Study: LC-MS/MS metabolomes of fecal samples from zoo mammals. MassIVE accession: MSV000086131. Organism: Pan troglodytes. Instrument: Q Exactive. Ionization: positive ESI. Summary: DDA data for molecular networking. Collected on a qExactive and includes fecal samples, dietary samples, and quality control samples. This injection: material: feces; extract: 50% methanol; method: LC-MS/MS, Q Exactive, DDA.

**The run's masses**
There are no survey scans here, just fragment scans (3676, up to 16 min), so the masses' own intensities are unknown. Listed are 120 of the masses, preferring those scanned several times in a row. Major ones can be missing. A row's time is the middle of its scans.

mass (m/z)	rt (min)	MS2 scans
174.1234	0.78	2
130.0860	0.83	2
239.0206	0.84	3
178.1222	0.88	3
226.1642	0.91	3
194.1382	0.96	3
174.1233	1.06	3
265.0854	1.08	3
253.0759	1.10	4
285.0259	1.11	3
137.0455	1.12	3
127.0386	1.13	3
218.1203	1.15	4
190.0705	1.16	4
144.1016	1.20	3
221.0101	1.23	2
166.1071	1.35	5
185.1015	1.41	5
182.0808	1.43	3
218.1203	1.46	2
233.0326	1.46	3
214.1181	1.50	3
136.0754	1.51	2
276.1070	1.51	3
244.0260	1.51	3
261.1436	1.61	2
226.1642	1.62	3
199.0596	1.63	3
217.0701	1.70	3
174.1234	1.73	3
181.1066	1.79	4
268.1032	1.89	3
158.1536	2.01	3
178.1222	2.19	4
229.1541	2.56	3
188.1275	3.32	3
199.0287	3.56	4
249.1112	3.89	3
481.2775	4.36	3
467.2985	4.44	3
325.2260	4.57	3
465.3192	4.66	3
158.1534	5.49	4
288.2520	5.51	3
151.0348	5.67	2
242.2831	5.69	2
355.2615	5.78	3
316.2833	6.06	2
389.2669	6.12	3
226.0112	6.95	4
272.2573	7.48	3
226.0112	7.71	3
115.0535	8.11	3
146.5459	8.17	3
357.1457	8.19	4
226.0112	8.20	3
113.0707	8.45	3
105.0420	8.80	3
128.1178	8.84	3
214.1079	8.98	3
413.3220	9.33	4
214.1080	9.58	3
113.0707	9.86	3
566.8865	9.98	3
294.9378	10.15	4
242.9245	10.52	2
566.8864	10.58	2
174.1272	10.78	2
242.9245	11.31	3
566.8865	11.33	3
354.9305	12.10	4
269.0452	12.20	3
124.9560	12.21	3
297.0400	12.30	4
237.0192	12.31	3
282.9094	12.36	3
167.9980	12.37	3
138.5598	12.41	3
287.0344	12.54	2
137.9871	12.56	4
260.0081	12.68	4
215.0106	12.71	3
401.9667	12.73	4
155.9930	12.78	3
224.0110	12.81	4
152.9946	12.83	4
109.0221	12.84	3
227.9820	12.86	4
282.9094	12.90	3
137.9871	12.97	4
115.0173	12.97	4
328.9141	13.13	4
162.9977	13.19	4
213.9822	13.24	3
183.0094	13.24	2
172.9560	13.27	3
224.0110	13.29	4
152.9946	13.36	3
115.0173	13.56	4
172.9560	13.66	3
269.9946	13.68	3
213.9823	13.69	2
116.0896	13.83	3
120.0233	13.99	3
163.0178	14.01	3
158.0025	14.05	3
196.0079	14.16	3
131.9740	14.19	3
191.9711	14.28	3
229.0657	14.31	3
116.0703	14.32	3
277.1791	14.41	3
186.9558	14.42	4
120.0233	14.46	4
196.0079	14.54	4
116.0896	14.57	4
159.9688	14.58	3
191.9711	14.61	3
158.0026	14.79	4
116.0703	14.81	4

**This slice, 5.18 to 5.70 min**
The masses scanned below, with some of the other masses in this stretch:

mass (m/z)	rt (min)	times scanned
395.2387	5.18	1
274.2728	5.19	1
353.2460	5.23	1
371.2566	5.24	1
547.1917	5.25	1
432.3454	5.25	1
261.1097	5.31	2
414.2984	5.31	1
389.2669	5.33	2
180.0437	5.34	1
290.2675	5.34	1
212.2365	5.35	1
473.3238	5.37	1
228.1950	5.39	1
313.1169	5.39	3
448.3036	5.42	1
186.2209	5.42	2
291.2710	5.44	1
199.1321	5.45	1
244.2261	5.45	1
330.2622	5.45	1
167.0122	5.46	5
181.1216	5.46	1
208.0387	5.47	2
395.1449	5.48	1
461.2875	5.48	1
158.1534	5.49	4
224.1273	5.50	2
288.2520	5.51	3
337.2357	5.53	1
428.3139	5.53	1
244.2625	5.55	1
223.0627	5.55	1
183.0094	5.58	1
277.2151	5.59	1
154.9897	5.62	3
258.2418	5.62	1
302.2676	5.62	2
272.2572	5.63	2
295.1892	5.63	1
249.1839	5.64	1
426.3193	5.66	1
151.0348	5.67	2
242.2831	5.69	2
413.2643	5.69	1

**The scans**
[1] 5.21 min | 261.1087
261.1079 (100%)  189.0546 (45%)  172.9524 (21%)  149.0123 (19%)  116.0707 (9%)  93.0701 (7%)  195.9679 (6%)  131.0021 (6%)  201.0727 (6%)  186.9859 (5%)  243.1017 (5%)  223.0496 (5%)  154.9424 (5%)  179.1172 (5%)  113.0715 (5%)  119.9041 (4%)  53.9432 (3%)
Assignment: Small ions: 116.0707 C5H10NO2+, 113.0715 C5H9N2O+, 93.0701 C7H9+. Formula: undetermined. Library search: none.

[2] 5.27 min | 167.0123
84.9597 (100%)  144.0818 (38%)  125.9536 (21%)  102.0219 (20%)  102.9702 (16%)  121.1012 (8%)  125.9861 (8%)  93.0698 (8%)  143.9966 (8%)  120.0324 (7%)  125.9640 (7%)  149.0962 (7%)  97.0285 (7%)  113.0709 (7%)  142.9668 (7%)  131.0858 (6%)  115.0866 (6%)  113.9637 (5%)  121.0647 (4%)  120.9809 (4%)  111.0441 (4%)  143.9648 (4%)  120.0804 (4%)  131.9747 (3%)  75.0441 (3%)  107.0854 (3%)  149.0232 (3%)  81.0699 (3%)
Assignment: Probably not a sample metabolite as such: calcium adduct ion, CaC5H7N2O2+. Confidence 0.60.

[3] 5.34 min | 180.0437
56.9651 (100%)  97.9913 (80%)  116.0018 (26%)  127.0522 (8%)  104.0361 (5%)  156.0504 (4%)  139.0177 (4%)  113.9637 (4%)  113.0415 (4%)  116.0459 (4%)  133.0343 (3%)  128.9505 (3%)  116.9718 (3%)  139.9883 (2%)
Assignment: Probably not a sample metabolite as such: calcium adduct ion, CaC6H10N3O+. Confidence 0.94.

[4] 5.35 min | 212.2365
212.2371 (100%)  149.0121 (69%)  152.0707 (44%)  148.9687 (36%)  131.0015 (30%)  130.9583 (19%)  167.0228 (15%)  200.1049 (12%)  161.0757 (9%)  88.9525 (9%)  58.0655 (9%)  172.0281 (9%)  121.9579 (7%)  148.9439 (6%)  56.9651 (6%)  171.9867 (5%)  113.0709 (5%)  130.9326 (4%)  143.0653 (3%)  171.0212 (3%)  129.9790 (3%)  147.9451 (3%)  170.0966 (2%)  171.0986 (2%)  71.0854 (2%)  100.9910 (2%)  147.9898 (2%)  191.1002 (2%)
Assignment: Small ions: 58.0655 C3H8N+. Formula: undetermined. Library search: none.

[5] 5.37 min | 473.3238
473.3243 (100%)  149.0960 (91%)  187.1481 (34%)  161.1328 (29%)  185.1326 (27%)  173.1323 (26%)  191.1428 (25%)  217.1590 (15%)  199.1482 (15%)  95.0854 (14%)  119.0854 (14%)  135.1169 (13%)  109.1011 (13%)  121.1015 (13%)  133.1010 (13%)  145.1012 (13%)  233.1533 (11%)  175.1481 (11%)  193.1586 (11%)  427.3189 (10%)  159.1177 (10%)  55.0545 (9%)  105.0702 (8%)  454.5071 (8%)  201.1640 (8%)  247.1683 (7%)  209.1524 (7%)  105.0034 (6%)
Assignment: Ion formula C29H45O5+; adduct and structure open. Confidence 1.00.
Annotated peaks: 473.3243 C29H45O5+ (precursor) | 427.3189 C28H43O3+ (loss of CH2O2) | 247.1683 C16H23O2+ | 233.1533 C15H21O2+ | 217.1590 C15H21O+ | 201.1640 C15H21+ | 199.1482 C15H19+ | 193.1586 C13H21O+ | 191.1428 C13H19O+ | 187.1481 C14H19+ | 185.1326 C14H17+ | 175.1481 C13H19+ | 173.1323 C13H17+ | 161.1328 C12H17+ | 159.1177 C12H15+ | 149.0960 C10H13O+ | 145.1012 C11H13+ | 135.1169 C10H15+ | 133.1010 C10H13+ | 121.1015 C9H13+ | 119.0854 C9H11+ | 109.1011 C8H13+ | 105.0702 C8H9+ | 95.0854 C7H11+ | 55.0545 C4H7+

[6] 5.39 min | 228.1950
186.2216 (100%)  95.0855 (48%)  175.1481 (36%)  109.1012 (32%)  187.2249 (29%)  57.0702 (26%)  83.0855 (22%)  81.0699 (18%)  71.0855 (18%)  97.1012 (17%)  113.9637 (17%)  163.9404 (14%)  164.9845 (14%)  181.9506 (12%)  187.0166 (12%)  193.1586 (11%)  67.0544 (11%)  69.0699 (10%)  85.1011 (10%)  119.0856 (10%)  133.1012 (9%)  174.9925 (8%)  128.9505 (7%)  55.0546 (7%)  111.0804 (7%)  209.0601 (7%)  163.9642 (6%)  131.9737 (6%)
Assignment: Ion formula C13H26NO2+; adduct and structure open. Confidence 0.96.
Annotated peaks: 193.1586 C13H21O+ (loss of H2O + NH3) | 175.1481 C13H19+ (loss of 2 H2O + NH3) | 133.1012 C10H13+ | 119.0856 C9H11+ | 111.0804 C7H11O+ | 109.1012 C8H13+ | 97.1012 C7H13+ | 95.0855 C7H11+ | 85.1011 C6H13+ | 83.0855 C6H11+ | 81.0699 C6H9+ | 71.0855 C5H11+ | 69.0699 C5H9+ | 67.0544 C5H7+ | 57.0702 C4H9+ | 55.0546 C4H7+

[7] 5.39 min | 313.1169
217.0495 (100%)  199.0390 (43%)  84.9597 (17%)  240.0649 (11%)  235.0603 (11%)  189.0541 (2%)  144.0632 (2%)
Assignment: Ranked ion formulas (unconfirmed): C17H17N2O4+, score 0.88. The first would be C17H16N2O4 as [M+H]+. Assuming C17H17N2O4+: fragments: 240.0649 C14H10NO3+, 217.0495 C12H9O4+, 199.0390 C12H7O3+. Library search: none.

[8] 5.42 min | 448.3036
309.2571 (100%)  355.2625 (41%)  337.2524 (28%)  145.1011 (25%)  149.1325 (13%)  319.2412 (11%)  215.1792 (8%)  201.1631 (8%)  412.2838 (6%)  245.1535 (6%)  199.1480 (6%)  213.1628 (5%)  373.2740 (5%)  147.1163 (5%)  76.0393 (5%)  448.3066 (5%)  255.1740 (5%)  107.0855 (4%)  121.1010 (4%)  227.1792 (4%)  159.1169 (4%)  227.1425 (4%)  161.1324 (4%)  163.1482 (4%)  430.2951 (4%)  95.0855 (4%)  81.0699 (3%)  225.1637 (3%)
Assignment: Ion formula C26H42NO5+; adduct and structure open. Confidence 1.00. Class: Steroids and steroid derivatives.
Annotated peaks: 448.3066 C26H42NO5+ (precursor) | 412.2838 C26H38NO3+ (loss of 2 H2O) | 373.2740 C24H37O3+ (loss of C2H5NO2) | 355.2625 C24H35O2+ (loss of C2H7NO3) | 337.2524 C24H33O+ | 319.2412 C24H31+ | 309.2571 C23H33+ | 255.1740 C18H23O+ | 245.1535 C16H21O2+ | 227.1792 C17H23+ | 215.1792 C16H23+ | 213.1628 C16H21+ | 201.1631 C15H21+ | 199.1480 C15H19+ | 149.1325 C11H17+ | 147.1163 C11H15+ | 145.1011 C11H13+ | 121.1010 C9H13+ | 107.0855 C8H11+ | 76.0393 C2H6NO2+

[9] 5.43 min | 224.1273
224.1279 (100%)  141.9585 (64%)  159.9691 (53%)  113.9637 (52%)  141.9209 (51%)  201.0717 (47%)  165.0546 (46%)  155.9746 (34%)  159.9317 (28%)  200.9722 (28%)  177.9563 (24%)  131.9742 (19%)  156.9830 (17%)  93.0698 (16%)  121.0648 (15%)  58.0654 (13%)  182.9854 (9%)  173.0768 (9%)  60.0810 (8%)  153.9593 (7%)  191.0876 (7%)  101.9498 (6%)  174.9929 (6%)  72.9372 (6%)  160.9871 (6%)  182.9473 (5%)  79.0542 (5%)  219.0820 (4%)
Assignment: Best ion formula, uncertain: C12H18NO3+. This spectrum alone may not be enough to confirm it. Some main peaks are unassigned, so the spectrum may be mixed.

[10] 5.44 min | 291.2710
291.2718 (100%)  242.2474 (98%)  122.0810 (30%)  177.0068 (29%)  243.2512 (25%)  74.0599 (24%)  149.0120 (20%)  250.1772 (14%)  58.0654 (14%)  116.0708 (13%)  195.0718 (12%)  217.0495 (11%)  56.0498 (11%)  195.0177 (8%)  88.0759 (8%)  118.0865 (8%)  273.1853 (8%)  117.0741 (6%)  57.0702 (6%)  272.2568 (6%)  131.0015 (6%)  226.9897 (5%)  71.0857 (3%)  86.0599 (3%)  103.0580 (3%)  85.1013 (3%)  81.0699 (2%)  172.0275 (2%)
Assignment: Ion formula C16H36NO3+; adduct and structure open. The selected precursor is its M+1 isotope peak. Confidence 0.97.

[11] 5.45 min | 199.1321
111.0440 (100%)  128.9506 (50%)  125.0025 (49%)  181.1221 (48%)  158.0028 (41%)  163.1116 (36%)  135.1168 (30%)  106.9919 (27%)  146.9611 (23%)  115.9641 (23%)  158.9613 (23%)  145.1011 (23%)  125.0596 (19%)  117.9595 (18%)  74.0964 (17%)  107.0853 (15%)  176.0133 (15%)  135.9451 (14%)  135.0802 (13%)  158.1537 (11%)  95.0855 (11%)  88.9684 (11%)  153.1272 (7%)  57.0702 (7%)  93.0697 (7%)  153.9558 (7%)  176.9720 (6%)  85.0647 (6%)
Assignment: Ion C11H19O3+, likely [M+H]+ of C11H18O3; structure open.

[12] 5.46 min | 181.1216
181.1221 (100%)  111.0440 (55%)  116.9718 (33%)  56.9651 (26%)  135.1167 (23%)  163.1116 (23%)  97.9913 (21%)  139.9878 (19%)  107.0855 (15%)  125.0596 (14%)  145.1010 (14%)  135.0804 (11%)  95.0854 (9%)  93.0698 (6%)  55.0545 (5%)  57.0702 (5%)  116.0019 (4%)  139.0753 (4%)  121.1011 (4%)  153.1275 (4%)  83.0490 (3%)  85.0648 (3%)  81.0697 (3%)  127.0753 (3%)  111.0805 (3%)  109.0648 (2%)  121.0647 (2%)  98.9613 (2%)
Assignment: Comes out with scan 11, and together they fit one molecule, C11H18O3, as [M+H]+ there and [M+H-H2O]+ here. That would make the ion C11H17O2+.
Annotated peaks: 181.1221 C11H17O2+ (precursor) | 163.1116 C11H15O+ (loss of H2O) | 153.1275 C10H17O+ (loss of CO) | 145.1010 C11H13+ (loss of 2 H2O) | 139.0753 C8H11O2+ (loss of C3H6) | 135.1167 C10H15+ (loss of CH2O2) | 135.0804 C9H11O+ (loss of C2H6O) | 127.0753 C7H11O2+ (loss of C4H6) | 125.0596 C7H9O2+ (loss of C4H8) | 121.1011 C9H13+ (loss of C2H4O2) | 121.0647 C8H9O+ (loss of C3H8O) | 111.0805 C7H11O+ (loss of C4H6O) | 111.0440 C6H7O2+ (loss of C5H10) | 109.0648 C7H9O+ (loss of C4H8O) | 107.0855 C8H11+ (loss of C3H6O2) | 95.0854 C7H11+ (loss of C4H6O2) | 93.0698 C7H9+ (loss of C4H8O2) | 85.0648 C5H9O+ (loss of C6H8O) | 83.0490 C5H7O+ (loss of C6H10O) | 81.0697 C6H9+ | 57.0702 C4H9+ | 55.0545 C4H7+

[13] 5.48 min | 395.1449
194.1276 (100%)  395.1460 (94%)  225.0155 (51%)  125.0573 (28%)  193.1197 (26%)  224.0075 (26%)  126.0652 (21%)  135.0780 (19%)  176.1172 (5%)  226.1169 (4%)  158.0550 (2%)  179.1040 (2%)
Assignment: Ion formula C21H24NaO6+; adduct and structure open. Confidence 1.00. Class: Coumarins and derivatives.
Annotated peaks: 395.1460 C21H24NaO6+ (precursor) | 225.0155 C11H6NaO4+ | 193.1197 C10H18NaO2+ | 135.0780 C7H12NaO+ | 125.0573 C5H10NaO2+

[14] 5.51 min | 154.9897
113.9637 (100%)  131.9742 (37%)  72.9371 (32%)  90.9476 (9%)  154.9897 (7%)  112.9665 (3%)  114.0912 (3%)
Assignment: Likely inorganic or metal-containing ion. Confidence 0.80.

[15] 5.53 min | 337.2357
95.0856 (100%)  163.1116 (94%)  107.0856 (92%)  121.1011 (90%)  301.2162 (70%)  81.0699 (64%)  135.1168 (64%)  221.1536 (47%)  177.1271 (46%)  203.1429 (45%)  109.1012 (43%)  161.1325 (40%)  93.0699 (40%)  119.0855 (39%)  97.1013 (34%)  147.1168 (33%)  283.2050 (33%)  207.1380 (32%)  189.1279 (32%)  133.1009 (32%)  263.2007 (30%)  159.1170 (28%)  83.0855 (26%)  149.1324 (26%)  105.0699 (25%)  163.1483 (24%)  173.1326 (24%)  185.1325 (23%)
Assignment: Ion formula C20H33O4+; adduct and structure open. Confidence 1.00.
Annotated peaks: 301.2162 C20H29O2+ (loss of 2 H2O) | 283.2050 C20H27O+ (loss of 3 H2O) | 263.2007 C17H27O2+ (loss of C3H6O2) | 221.1536 C14H21O2+ | 207.1380 C13H19O2+ | 203.1429 C14H19O+ | 189.1279 C13H17O+ | 185.1325 C14H17+ | 177.1271 C12H17O+ | 173.1326 C13H17+ | 163.1483 C12H19+ | 163.1116 C11H15O+ | 161.1325 C12H17+ | 159.1170 C12H15+ | 149.1324 C11H17+ | 147.1168 C11H15+ | 135.1168 C10H15+ | 133.1009 C10H13+ | 121.1011 C9H13+ | 119.0855 C9H11+ | 109.1012 C8H13+ | 107.0856 C8H11+ | 105.0699 C8H9+ | 97.1013 C7H13+ | 95.0856 C7H11+ | 93.0699 C7H9+ | 83.0855 C6H11+ | 81.0699 C6H9+

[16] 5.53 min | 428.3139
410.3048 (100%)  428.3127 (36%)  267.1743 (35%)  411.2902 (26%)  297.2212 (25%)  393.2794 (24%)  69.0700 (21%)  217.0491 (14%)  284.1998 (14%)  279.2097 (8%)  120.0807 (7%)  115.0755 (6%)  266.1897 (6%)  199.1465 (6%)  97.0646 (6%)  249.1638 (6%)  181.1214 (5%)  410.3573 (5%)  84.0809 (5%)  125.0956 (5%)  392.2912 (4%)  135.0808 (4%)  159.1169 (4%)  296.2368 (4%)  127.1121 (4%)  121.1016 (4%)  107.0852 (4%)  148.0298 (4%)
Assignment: Ion formula C27H42NO3+; adduct and structure open. Confidence 1.00.
Annotated peaks: 428.3127 C27H42NO3+ (precursor) | 411.2902 C27H39O3+ (loss of NH3) | 410.3048 C27H40NO2+ (loss of H2O) | 393.2794 C27H37O2+ (loss of H2O + NH3) | 297.2212 C21H29O+ | 296.2368 C21H30N+ | 284.1998 C19H26NO+ | 279.2097 C21H27+ | 267.1743 C19H23O+ | 266.1897 C19H24N+ | 181.1214 C11H17O2+ | 159.1169 C12H15+ | 135.0808 C9H11O+ | 127.1121 C8H15O+ | 125.0956 C8H13O+ | 120.0807 C8H10N+ | 115.0755 C6H11O2+ | 97.0646 C6H9O+ | 84.0809 C5H10N+ | 69.0700 C5H9+

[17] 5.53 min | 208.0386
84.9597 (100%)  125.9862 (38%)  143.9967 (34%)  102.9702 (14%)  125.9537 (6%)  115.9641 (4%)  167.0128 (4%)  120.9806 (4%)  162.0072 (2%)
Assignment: Probably not a sample metabolite as such: calcium adduct ion, CaC7H10N3O2+. Confidence 0.80.

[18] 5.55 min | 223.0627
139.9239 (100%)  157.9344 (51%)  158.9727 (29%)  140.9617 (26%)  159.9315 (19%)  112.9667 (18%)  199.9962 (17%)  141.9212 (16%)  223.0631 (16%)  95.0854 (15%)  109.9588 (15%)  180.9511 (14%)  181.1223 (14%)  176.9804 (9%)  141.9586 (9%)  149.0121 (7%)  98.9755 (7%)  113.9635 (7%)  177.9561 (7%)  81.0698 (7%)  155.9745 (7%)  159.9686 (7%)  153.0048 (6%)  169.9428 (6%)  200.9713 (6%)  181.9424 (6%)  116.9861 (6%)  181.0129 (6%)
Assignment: Likely inorganic or metal-containing ion. This scan alone may not settle the call. Confidence 0.78.

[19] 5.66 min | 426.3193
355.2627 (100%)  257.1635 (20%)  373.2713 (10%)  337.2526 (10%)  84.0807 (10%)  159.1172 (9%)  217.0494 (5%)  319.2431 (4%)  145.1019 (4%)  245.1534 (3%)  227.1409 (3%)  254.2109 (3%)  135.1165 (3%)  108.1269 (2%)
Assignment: Ion formula C24H44NO5+; adduct and structure open. Confidence 1.00. Class: Steroids and steroid derivatives.
Annotated peaks: 355.2627 C24H35O2+ | 337.2526 C24H33O+ | 159.1172 C12H15+

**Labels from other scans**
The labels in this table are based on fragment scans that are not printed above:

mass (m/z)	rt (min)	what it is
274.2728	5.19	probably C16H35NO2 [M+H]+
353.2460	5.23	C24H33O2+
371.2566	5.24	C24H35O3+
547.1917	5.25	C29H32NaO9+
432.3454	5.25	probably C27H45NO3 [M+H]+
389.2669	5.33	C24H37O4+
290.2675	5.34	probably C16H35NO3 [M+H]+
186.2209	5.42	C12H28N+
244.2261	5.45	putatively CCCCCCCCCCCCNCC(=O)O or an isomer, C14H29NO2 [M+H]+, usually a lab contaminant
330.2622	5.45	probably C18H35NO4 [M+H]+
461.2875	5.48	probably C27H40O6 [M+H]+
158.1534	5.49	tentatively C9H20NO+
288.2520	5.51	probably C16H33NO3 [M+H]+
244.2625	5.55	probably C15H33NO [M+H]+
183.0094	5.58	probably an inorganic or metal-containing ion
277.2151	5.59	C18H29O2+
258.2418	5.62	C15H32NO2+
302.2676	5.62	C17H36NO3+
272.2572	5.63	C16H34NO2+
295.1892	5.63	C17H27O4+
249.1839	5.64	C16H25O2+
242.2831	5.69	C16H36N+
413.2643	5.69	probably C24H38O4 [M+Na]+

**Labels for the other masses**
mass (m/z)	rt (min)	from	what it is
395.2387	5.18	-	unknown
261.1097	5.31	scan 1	unknown
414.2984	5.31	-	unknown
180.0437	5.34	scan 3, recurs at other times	probably a calcium adduct ion (perhaps background, or a peak's tail)
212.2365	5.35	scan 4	unknown
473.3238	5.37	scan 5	C29H45O5+
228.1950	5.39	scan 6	C13H26NO2+
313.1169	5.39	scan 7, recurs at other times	unknown (perhaps background, or a peak's tail)
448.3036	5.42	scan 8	C26H42NO5+
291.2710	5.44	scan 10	perhaps an isotope peak of C16H36NO3+
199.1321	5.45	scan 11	probably C11H18O3 [M+H]+
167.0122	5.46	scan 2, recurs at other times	probably a calcium adduct ion (perhaps background, or a peak's tail)
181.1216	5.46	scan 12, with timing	probably [M+H-H2O]+ of the molecule that gives 199.1321 (C11H18O3)
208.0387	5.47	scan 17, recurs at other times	probably a calcium adduct ion (perhaps background, or a peak's tail)
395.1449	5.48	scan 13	C21H24NaO6+
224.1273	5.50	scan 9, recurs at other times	tentatively C12H18NO3+ (the spectrum may be mixed) (perhaps background, or a peak's tail)
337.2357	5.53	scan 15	C20H33O4+
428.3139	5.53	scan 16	C27H42NO3+
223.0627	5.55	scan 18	probably an inorganic or metal-containing ion
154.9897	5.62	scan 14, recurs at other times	probably an inorganic or metal-containing ion (perhaps background, or a peak's tail)
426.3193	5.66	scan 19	C24H44NO5+
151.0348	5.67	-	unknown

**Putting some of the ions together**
- At 5.45 min, 2 masses probably come from one molecule, C11H18O3: 199.1321 [M+H]+ and 181.1216 [M+H-H2O]+.